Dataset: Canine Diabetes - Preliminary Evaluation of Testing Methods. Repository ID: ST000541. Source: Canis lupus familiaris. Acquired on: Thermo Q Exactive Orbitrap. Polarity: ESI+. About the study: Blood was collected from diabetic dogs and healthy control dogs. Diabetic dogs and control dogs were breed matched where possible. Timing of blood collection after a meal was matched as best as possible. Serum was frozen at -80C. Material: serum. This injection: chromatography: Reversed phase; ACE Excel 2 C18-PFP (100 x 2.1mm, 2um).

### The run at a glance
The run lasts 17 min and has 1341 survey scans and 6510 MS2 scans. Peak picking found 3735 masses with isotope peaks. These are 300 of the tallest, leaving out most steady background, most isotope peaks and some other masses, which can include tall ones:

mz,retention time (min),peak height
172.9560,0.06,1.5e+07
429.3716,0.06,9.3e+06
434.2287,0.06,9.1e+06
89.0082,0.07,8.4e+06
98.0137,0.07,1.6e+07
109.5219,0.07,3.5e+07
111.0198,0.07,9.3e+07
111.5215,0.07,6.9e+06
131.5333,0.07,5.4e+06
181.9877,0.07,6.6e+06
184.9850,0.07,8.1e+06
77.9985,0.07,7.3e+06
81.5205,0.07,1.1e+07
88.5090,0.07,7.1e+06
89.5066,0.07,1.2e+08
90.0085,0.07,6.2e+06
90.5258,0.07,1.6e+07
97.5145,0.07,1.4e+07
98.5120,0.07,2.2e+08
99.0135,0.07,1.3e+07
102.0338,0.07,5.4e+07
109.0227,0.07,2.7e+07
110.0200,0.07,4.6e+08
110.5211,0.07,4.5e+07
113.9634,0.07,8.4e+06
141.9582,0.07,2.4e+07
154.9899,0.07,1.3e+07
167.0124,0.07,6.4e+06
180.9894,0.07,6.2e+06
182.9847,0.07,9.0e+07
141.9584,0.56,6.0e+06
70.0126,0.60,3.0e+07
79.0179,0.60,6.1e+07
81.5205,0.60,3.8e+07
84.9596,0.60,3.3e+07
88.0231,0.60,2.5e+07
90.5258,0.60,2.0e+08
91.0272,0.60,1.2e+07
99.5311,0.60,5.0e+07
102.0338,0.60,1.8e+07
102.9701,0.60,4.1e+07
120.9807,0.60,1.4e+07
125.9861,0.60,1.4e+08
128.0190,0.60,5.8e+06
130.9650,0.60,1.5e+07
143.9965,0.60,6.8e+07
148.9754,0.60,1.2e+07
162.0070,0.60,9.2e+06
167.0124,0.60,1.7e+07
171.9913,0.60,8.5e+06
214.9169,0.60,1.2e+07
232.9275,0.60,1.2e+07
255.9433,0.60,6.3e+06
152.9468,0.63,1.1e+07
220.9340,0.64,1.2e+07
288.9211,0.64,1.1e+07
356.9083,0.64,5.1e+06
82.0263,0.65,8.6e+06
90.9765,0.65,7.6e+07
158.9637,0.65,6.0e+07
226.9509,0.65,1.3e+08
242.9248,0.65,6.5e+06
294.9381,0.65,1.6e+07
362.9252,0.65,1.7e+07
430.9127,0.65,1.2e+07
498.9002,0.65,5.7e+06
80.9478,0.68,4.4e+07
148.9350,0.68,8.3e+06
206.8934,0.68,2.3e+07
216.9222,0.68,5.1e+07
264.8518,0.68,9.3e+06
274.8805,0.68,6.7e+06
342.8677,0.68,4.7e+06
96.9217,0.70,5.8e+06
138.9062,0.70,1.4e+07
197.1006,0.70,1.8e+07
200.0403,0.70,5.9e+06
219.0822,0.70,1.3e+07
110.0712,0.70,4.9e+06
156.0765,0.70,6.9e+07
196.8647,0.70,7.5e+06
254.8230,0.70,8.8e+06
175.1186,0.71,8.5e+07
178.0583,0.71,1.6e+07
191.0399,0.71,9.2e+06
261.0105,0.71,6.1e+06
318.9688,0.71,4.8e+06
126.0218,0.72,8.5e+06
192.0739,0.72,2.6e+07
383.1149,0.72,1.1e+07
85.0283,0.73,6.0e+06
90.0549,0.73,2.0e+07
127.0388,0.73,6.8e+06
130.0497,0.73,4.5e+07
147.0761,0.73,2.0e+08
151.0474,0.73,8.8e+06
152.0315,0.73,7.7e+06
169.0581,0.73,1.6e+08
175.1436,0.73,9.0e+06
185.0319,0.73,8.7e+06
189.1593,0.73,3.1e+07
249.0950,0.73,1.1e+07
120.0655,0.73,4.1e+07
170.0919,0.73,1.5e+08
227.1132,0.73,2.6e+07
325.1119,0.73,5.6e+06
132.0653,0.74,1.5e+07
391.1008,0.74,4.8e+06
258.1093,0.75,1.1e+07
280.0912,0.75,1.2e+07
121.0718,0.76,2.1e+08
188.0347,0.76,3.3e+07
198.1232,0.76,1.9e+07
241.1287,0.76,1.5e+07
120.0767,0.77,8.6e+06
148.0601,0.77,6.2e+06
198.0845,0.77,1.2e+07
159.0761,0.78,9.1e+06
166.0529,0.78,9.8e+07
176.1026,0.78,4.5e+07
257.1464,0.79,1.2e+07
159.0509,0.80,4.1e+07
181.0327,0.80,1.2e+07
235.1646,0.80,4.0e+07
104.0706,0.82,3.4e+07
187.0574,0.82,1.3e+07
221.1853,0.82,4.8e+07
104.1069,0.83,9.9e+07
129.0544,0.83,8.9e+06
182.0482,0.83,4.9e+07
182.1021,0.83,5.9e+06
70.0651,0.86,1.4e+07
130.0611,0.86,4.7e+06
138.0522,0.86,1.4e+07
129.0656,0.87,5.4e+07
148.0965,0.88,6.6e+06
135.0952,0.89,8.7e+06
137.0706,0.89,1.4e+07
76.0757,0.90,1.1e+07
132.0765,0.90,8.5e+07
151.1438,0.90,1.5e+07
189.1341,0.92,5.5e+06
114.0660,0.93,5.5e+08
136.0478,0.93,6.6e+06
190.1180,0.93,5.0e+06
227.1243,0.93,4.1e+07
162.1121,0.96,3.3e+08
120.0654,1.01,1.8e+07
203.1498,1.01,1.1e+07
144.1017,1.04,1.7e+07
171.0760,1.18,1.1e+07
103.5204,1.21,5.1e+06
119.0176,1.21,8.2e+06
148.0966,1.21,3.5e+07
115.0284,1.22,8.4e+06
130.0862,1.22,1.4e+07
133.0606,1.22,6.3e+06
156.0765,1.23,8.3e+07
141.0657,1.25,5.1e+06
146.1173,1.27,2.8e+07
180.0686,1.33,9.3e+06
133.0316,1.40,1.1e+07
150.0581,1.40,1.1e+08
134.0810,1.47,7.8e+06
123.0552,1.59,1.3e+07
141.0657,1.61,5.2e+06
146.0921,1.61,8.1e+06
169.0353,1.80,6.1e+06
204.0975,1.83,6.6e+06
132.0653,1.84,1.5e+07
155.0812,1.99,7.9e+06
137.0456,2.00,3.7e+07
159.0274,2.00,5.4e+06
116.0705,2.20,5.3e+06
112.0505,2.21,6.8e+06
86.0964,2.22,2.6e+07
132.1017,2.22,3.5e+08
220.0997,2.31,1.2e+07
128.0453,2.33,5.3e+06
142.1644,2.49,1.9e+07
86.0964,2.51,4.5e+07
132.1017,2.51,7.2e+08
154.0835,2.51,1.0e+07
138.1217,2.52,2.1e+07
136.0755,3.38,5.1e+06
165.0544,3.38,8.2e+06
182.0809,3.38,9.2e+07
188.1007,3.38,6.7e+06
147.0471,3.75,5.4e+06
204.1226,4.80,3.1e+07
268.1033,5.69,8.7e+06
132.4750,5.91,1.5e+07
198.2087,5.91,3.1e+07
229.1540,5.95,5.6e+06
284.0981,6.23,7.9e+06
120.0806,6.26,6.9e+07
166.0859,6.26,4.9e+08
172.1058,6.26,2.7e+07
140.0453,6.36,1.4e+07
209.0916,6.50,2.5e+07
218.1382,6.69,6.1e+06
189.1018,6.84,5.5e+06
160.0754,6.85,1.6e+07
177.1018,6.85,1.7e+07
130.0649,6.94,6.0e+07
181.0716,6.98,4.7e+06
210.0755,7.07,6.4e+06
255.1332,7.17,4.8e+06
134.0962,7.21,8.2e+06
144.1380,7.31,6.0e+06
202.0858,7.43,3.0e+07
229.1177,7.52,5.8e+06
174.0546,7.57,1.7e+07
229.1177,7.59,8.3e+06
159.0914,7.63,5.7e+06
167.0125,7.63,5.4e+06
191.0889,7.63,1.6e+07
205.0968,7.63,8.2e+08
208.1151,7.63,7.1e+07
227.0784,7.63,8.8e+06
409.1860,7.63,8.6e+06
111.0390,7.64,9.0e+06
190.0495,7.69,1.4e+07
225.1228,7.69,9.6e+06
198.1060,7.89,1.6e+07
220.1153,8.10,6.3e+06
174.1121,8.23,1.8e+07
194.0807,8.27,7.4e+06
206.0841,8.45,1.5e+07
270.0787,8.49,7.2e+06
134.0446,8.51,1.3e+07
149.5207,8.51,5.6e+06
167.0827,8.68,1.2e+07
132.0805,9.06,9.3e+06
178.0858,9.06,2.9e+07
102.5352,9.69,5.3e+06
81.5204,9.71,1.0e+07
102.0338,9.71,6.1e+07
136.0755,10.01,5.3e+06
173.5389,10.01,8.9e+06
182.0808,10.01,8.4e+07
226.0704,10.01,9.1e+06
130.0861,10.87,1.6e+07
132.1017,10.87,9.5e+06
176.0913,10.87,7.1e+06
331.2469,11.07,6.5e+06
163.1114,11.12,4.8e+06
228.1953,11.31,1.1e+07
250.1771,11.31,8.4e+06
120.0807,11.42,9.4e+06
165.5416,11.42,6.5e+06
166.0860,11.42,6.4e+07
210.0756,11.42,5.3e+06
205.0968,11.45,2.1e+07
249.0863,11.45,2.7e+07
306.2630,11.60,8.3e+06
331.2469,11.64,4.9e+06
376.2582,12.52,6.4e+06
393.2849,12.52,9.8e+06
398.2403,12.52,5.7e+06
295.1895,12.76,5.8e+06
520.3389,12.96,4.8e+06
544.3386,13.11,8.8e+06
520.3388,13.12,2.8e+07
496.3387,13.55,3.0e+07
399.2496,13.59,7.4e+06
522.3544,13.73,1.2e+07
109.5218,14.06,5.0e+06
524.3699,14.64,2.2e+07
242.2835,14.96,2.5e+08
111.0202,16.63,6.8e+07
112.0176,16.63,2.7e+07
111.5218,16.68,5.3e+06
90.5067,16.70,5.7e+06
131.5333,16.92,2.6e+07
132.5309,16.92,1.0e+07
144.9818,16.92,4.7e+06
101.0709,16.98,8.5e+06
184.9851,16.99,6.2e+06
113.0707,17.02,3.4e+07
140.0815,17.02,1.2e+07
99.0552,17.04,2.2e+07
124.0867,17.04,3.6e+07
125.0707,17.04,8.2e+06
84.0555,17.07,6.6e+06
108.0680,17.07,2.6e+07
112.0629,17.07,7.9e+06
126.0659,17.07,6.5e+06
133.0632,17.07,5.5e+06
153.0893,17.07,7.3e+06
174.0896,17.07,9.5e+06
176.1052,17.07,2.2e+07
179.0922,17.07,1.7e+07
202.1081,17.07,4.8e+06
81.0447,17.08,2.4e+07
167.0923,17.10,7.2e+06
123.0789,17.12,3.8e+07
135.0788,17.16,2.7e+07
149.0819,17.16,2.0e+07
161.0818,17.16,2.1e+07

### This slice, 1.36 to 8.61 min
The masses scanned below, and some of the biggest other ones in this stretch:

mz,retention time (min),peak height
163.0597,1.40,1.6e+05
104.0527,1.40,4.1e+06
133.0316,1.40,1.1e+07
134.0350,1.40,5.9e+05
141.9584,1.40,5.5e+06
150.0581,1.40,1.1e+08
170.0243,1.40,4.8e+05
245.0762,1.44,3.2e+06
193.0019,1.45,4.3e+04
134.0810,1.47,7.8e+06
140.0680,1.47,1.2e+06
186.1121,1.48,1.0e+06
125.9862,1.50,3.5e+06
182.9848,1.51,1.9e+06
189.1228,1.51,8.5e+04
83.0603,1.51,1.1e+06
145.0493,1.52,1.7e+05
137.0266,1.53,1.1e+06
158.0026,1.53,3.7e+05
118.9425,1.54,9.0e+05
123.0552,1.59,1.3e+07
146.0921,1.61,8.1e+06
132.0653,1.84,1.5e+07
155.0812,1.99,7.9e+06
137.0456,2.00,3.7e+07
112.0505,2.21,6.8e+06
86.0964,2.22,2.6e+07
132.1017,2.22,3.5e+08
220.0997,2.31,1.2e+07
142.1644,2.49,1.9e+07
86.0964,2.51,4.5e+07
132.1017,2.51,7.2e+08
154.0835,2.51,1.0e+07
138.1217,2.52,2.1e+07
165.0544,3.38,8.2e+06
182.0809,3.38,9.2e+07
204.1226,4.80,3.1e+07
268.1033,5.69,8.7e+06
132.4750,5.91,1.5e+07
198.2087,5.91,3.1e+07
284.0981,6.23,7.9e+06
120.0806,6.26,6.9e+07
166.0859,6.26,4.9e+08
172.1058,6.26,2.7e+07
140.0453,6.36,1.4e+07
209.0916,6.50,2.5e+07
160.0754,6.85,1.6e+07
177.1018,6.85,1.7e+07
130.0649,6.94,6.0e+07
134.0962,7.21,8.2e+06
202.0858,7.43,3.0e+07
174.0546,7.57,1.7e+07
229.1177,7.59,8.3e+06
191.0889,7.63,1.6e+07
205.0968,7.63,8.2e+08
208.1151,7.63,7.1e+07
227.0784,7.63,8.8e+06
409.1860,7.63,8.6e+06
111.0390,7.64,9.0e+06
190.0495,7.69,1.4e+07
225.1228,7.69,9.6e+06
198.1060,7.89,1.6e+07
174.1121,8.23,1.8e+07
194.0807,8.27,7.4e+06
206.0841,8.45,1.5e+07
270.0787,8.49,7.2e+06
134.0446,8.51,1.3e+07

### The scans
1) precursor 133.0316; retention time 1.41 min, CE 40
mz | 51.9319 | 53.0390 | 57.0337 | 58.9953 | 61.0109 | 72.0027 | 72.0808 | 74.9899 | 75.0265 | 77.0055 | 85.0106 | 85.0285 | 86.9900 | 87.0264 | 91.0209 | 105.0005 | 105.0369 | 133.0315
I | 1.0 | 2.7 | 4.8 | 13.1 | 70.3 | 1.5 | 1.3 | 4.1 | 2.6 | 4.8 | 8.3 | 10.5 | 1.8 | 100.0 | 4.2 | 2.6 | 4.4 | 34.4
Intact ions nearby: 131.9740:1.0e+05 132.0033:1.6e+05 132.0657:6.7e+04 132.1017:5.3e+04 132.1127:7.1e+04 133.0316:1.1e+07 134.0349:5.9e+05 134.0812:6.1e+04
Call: The ion is C5H9O2S+. Class: Lactones.
Peak assignments:
- 133.0315: precursor
- 105.0369: C4H9OS+ (loss of CO)
- 91.0209: C3H7OS+ (loss of C2H2O)
- 87.0264: C4H7S+ (loss of CH2O2)
- 85.0285: C4H5O2+ (loss of CH4S)
- 85.0106: C4H5S+ (loss of CH4O2)
- 77.0055: C2H5OS+ (loss of C3H4O)
- 74.9899: C2H3OS+ (loss of C3H6O)
- 61.0109: C2H5S+ (loss of C3H4O2)
- 58.9953: C2H3S+ (loss of C3H6O2)
- 57.0337: C3H5O+ (loss of C2H4OS)

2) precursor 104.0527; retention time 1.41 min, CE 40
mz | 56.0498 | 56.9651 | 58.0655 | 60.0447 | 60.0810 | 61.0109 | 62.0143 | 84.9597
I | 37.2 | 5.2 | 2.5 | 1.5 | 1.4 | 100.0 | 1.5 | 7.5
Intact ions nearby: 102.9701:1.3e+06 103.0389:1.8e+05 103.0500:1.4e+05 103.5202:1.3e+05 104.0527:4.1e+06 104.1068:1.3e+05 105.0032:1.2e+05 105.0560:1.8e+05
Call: The ion is C4H10NS+. May be an in-source fragment.
Peak assignments:
- 61.0109: C2H5S+ (loss of C2H5N)
- 56.0498: C3H6N+ (loss of CH4S)

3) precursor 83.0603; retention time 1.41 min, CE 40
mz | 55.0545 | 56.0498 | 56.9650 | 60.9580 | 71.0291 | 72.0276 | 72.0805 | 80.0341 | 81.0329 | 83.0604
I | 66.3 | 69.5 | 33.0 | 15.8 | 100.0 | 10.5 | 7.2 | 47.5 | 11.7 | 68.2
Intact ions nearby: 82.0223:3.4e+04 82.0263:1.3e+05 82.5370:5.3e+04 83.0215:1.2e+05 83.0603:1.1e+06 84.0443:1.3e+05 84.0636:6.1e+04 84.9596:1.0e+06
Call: The ion is C4H7N2+. This scan alone may not settle the call.

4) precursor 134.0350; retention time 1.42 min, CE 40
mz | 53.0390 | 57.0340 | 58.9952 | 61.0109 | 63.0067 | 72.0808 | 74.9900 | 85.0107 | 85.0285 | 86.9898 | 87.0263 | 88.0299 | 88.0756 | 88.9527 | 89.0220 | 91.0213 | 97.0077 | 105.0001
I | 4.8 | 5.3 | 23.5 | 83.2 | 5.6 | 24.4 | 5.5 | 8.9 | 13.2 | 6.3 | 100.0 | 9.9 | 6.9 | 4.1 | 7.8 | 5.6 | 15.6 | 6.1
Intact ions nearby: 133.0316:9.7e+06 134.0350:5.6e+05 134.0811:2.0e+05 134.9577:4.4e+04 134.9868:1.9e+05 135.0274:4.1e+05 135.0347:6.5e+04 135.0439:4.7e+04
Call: Ion C5H9O2S+, likely [M+H]+ of C5H8O2S; structure open. What was isolated is the M+1 isotope of that ion.

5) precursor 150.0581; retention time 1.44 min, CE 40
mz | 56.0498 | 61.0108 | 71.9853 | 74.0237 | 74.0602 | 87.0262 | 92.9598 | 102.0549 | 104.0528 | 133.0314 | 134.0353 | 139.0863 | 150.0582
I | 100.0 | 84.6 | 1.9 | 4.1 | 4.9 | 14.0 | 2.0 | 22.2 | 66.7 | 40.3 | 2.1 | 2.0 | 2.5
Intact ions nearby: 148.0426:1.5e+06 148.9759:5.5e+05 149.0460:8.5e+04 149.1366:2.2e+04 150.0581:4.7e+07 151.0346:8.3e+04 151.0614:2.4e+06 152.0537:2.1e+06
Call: Level 2: Methionine | C5H11NO2S | [M+H]+ | CSCCC(N)C(=O)O. Belongs to Organic acids and derivatives / Carboxylic acids and derivatives.
Peak assignments:
- 150.0582: precursor
- 133.0314: C5H9O2S+ (loss of NH3)
- 104.0528: C4H10NS+ (loss of CH2O2)
- 102.0549: C4H8NO2+ (loss of CH4S)
- 87.0262: C4H7S+ (loss of CH5NO2)
- 74.0602: C3H8NO+ (loss of C2H4OS)
- 74.0237: C2H4NO2+ (loss of C3H8S)
- 61.0108: C2H5S+ (loss of C3H7NO2)
- 56.0498: C3H6N+ (loss of C2H6O2S)

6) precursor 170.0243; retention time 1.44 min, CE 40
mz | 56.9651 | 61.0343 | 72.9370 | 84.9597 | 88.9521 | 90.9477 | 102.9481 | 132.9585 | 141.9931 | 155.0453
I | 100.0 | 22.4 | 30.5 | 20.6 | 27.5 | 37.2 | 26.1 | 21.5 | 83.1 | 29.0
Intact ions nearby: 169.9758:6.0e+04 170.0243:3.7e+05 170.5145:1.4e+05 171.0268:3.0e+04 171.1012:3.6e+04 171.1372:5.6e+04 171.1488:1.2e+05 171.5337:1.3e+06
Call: Reads as inorganic or metal-containing ion.

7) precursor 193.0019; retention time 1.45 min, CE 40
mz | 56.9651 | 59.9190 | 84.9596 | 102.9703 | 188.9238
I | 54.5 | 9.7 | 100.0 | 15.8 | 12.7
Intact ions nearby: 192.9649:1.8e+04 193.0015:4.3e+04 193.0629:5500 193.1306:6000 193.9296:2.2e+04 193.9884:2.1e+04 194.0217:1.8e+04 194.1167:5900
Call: Probably not a sample metabolite as such: calcium adduct ion, CaC4H9O6+.

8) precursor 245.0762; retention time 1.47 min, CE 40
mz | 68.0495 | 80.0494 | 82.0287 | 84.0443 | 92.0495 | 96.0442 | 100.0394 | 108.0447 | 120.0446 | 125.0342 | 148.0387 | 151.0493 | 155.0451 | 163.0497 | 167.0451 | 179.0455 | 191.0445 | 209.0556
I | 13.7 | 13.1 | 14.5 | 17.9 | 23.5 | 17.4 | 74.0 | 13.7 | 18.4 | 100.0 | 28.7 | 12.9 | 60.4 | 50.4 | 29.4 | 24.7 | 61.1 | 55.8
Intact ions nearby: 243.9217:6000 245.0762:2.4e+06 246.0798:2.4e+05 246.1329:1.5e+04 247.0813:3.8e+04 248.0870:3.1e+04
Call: Level 3: C9H12N2O6 | [M+H]+ | Pseudouridine or isomer | OCC1OC(c2cnc(O)nc2O)C(O)C1O. Compound class: Nucleosides, nucleotides, and analogues > Nucleoside and nucleotide analogues.
Peak assignments:
- 209.0556: C9H9N2O4+ (loss of 2 H2O)
- 191.0445: C9H7N2O3+ (loss of 3 H2O)
- 179.0455: C8H7N2O3+
- 167.0451: C7H7N2O3+ (loss of C2H6O3)
- 163.0497: C8H7N2O2+
- 155.0451: C6H7N2O3+ (loss of C3H6O3)
- 151.0493: C7H7N2O2+ (loss of C2H6O4)
- 148.0387: C8H6NO2+
- 125.0342: C5H5N2O2+
- 120.0446: C7H6NO+
- 108.0447: C6H6NO+
- 100.0394: C4H6NO2+
- 96.0442: C5H6NO+
- 92.0495: C6H6N+
- 84.0443: C4H6NO+
- 82.0287: C4H4NO+
- 80.0494: C5H6N+

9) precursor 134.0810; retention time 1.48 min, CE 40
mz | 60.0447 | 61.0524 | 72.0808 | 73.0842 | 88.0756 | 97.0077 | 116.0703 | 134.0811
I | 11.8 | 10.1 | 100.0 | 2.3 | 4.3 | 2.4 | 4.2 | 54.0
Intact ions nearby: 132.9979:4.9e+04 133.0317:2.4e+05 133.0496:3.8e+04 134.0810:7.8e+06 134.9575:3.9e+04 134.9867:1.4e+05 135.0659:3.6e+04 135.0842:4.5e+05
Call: Ion C5H12NO3+, likely [M+H]+ of C5H11NO3; structure open.
Peak assignments:
- 134.0811: precursor
- 116.0703: C5H10NO2+ (loss of H2O)
- 88.0756: C4H10NO+ (loss of CH2O2)
- 72.0808: C4H10N+ (loss of CH2O3)
- 60.0447: C2H6NO+ (loss of C3H6O2)

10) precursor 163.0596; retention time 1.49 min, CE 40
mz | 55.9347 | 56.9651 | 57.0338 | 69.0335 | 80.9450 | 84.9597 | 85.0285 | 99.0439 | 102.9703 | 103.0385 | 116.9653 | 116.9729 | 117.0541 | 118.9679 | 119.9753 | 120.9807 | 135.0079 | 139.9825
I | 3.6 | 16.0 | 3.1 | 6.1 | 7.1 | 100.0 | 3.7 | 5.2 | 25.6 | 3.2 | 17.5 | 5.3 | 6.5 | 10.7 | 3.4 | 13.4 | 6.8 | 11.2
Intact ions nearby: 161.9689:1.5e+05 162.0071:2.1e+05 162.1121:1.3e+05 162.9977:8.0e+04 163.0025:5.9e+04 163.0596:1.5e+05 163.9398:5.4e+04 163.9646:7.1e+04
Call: Best ion formula, uncertain: C6H11O5+. Much of the strong signal is not assigned to this ion. The spectrum may be mixed.

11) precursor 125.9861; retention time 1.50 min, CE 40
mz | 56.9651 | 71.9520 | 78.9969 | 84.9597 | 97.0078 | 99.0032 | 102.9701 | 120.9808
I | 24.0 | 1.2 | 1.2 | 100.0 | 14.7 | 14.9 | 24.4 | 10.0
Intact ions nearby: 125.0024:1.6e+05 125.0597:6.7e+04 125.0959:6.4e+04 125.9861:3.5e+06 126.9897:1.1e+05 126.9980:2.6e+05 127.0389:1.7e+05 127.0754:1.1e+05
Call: Reads as inorganic or metal-containing ion.

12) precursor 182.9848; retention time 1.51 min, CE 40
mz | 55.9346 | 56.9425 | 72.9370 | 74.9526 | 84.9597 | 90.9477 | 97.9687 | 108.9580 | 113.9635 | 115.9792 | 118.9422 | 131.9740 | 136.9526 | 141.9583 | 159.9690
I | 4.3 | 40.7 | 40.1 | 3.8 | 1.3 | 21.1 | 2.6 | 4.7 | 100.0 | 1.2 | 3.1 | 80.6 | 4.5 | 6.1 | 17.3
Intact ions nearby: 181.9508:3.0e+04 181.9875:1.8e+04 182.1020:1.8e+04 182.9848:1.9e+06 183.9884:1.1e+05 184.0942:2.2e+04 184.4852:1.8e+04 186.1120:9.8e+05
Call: Reads as inorganic or metal-containing ion.

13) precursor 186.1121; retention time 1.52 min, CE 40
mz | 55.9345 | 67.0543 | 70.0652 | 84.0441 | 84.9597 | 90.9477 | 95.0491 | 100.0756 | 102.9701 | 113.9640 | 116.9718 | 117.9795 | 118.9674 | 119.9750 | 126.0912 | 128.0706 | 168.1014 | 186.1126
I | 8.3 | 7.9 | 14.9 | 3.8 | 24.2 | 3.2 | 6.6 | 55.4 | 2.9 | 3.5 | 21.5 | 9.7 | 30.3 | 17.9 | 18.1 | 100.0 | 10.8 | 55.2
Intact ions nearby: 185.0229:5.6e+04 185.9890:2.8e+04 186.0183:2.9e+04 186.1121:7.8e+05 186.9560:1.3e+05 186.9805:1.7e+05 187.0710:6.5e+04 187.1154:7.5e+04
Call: Ion C9H16NO3+, likely [M+H]+ of C9H15NO3; structure open. The call may need more than this one scan.
Peak assignments:
- 186.1126: precursor
- 168.1014: C9H14NO2+ (loss of H2O)
- 128.0706: C6H10NO2+ (loss of C3H6O)
- 126.0912: C7H12NO+ (loss of C2H4O2)
- 100.0756: C5H10NO+ (loss of C4H6O2)
- 95.0491: C6H7O+ (loss of C3H9NO2)
- 70.0652: C4H8N+
- 67.0543: C5H7+
Possible structures for C9H15NO3 [M+H]+ (probability):
- CC(=O)CCN1CCCC1C(=O)O (in silico), p=13%
- none of these, p=87%

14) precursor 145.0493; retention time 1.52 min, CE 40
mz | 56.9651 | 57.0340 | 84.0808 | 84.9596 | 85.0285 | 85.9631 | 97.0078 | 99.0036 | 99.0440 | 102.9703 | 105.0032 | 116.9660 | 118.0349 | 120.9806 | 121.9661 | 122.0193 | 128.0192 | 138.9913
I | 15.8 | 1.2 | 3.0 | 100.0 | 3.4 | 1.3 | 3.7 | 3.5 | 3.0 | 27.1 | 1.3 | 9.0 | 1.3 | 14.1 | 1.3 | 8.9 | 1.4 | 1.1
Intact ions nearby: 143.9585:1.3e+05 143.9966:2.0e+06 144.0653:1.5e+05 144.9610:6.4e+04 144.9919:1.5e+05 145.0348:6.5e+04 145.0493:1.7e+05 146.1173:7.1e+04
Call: Best ion formula, uncertain: C6H9O4+. Much of the strong signal is not assigned to this ion. The spectrum may be mixed.

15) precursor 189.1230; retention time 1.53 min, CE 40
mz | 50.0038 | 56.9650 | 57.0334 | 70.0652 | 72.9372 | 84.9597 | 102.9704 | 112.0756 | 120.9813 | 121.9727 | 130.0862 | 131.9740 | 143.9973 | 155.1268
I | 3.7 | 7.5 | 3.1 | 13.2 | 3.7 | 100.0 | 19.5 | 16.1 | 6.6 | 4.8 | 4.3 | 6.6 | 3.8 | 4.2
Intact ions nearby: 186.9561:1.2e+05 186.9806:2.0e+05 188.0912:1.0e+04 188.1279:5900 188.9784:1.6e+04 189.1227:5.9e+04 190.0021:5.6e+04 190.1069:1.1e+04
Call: Best ion formula, uncertain: C8H17N2O3+. Much of the strong signal is not assigned to this ion.

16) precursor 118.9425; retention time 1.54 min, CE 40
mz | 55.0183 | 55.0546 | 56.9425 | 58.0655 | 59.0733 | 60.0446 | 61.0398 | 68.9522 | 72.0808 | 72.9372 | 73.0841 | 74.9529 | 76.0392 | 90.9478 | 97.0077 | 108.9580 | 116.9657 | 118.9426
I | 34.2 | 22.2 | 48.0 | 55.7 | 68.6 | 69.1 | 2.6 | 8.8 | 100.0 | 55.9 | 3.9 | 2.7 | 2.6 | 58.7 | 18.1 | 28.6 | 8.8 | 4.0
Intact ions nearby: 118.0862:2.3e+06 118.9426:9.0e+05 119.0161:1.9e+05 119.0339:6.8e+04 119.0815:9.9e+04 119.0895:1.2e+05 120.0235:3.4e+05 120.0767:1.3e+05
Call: Probably not a sample metabolite as such: iron adduct ion, FeCH3O3+.

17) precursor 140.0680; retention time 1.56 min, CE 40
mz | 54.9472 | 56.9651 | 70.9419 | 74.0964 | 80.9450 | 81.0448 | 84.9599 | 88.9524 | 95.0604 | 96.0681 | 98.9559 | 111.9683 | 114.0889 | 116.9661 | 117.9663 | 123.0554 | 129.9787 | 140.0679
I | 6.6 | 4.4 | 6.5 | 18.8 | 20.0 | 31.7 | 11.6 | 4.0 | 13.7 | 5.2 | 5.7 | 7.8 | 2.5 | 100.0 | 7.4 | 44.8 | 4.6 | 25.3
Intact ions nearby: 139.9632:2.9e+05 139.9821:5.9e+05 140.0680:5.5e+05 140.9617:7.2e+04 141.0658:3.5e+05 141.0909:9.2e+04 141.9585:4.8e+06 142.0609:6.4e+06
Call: Reads as inorganic or metal-containing ion. This scan alone may not settle the call. The spectrum may be mixed.

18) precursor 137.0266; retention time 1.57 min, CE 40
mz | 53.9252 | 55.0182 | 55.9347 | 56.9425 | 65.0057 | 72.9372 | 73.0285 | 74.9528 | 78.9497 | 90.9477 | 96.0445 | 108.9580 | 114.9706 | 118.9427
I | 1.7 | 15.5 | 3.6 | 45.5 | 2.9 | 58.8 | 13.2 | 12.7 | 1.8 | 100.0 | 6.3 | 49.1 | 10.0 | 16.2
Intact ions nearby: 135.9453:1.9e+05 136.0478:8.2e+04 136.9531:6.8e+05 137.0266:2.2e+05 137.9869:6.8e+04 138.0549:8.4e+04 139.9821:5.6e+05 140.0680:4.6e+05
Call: Reads as inorganic or metal-containing ion. The spectrum may be mixed.

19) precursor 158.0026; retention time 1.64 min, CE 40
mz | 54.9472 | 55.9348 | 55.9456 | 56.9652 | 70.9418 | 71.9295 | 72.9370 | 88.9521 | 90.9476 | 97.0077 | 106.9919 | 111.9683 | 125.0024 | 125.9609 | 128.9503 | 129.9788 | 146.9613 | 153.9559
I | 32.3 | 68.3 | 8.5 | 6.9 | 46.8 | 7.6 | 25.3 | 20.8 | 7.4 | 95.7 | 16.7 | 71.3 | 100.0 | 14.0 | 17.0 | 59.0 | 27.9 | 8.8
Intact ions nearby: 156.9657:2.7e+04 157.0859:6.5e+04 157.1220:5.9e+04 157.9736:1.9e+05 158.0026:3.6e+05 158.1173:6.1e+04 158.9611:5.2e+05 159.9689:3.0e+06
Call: Reads as inorganic or metal-containing ion. This scan alone may not settle the call.

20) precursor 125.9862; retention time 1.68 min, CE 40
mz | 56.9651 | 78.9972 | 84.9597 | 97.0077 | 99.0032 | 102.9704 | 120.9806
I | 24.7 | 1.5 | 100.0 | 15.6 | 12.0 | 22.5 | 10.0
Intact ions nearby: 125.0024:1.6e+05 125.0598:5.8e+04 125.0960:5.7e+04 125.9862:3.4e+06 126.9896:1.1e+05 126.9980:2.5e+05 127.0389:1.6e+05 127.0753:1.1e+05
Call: Reads as inorganic or metal-containing ion.

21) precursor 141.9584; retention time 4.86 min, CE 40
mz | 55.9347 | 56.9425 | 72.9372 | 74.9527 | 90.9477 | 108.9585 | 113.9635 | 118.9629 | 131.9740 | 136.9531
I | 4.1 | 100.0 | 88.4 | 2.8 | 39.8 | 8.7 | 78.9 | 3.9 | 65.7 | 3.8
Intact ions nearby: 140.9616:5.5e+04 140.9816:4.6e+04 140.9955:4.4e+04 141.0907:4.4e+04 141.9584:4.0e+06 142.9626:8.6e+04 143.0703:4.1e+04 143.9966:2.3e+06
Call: Reads as inorganic or metal-containing ion.

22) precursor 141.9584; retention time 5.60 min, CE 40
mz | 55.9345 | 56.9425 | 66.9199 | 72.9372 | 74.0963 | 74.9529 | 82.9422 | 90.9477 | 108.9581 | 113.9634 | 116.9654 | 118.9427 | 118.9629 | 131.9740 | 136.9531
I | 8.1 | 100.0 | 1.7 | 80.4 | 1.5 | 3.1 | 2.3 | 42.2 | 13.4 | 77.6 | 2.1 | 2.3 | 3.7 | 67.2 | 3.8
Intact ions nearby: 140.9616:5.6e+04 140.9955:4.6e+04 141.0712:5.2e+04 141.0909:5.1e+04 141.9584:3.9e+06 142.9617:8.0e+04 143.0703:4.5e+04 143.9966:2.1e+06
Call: Reads as inorganic or metal-containing ion.

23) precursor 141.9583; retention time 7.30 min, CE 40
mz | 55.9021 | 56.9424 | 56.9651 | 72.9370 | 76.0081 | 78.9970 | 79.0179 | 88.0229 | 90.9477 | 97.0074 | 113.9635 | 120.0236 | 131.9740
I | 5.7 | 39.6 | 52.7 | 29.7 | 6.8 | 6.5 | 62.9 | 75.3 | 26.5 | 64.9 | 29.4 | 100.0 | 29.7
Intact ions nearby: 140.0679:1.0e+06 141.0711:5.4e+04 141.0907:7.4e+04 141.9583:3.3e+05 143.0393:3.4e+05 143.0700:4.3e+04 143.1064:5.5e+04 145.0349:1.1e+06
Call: Mass differences fit CO to 113.9635.

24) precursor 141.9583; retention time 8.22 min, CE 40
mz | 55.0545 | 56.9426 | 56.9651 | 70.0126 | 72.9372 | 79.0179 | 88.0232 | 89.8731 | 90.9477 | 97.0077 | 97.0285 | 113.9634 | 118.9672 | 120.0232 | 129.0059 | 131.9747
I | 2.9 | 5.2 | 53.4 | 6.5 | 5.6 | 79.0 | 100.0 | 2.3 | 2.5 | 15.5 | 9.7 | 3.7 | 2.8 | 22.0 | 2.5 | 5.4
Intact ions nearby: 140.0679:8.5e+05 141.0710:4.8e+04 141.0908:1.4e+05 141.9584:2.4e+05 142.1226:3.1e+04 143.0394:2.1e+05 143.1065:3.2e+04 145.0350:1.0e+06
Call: Unassigned.

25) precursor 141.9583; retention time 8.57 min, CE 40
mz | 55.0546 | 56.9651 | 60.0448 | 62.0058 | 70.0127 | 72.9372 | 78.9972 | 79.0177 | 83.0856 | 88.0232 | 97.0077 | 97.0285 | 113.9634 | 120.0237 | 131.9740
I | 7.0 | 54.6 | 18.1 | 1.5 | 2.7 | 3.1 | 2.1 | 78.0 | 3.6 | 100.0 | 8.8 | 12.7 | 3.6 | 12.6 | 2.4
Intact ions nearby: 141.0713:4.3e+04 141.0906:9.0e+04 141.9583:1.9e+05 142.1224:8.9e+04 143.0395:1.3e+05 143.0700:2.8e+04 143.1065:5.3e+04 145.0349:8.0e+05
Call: No confident match or formula.

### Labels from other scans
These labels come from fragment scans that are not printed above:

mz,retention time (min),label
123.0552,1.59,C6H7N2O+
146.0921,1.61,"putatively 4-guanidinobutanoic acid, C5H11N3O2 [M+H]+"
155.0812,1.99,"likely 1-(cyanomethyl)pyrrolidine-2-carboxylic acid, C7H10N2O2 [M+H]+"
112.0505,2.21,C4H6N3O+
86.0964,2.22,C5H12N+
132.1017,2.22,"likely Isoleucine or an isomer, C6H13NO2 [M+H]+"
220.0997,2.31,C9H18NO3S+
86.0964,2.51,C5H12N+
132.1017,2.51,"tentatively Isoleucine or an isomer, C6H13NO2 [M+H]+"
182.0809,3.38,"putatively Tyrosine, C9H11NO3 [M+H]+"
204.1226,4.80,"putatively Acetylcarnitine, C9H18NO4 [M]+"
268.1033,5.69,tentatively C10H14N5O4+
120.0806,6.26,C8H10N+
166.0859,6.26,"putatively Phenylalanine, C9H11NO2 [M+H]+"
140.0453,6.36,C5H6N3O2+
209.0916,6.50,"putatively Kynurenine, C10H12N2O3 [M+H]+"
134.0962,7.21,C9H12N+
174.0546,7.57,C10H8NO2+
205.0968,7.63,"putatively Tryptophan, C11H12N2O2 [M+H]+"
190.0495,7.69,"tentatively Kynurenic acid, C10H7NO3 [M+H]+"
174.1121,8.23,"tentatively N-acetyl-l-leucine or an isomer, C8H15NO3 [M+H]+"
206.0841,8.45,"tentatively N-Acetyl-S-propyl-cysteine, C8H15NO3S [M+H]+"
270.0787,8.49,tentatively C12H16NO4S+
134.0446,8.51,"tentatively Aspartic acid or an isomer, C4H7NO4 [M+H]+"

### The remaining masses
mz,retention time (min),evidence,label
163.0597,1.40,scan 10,tentatively C6H11O5+ (the spectrum may be mixed)
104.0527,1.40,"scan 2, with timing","C4H10NS+, probably an in-source fragment of the molecule that gives 150.0581 (putatively Methionine)"
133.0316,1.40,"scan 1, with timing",probably [M+H-NH3]+ of the molecule that gives 150.0581 (putatively Methionine)
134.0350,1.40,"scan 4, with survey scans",probably an isotope peak of 133.0316
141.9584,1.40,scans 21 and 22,probably an inorganic or metal-containing ion
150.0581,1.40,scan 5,"putatively Methionine, C5H11NO2S [M+H]+"
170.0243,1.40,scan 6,probably an inorganic or metal-containing ion
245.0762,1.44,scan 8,"tentatively Pseudouridine or an isomer, C9H12N2O6 [M+H]+"
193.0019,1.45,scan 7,probably a calcium adduct ion
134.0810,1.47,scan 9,probably C5H11NO3 [M+H]+
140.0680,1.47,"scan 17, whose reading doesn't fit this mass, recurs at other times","unassigned (perhaps background, or a peak's tail)"
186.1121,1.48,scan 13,probably C9H15NO3 [M+H]+
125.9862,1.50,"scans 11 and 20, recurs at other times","probably an inorganic or metal-containing ion (perhaps background, or a peak's tail)"
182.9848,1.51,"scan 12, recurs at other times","probably an inorganic or metal-containing ion (perhaps background, or a peak's tail)"
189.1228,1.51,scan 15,tentatively C8H17N2O3+ (the spectrum may be mixed)
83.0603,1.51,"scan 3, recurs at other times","probably C4H7N2+ (perhaps background, or a peak's tail)"
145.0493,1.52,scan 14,tentatively C6H9O4+ (the spectrum may be mixed)
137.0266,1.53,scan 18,probably an inorganic or metal-containing ion
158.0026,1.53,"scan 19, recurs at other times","probably an inorganic or metal-containing ion (perhaps background, or a peak's tail)"
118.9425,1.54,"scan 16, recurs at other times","probably an iron adduct ion (perhaps background, or a peak's tail)"
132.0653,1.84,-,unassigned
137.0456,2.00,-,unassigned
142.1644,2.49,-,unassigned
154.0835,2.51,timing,probably [M+Na]+ of the molecule that gives 132.1017 (tentatively Isoleucine or an isomer)
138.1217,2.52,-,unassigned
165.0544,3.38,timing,probably [M+H-NH3]+ of the molecule that gives 182.0809 (putatively Tyrosine)
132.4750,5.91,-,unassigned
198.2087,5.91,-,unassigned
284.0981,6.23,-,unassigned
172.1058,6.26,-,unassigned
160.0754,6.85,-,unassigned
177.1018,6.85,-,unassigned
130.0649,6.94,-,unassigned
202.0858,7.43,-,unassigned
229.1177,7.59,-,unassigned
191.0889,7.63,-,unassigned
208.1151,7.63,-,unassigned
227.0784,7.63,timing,probably [M+Na]+ of the molecule that gives 205.0968 (putatively Tryptophan)
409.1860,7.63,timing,probably [2M+H]+ of the molecule that gives 205.0968 (putatively Tryptophan)
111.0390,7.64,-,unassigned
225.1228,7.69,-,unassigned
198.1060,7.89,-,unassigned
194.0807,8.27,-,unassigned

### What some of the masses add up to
- At 1.40 min, 3 masses probably come from one molecule, putatively Methionine (C5H11NO2S): 150.0581 [M+H]+, 133.0316 [M+H-NH3]+ and 104.0527 fragment.
- At 2.51 min, 2 masses probably come from one molecule, tentatively Isoleucine or an isomer (C6H13NO2): 132.1017 [M+H]+ and 154.0835 [M+Na]+.
- At 3.38 min, 2 masses probably come from one molecule, putatively Tyrosine (C9H11NO3): 182.0809 [M+H]+ and 165.0544 [M+H-NH3]+.
- At 7.63 min, 3 masses probably come from one molecule, putatively Tryptophan (C11H12N2O2): 205.0968 [M+H]+, 227.0784 [M+Na]+ and 409.1860 [2M+H]+.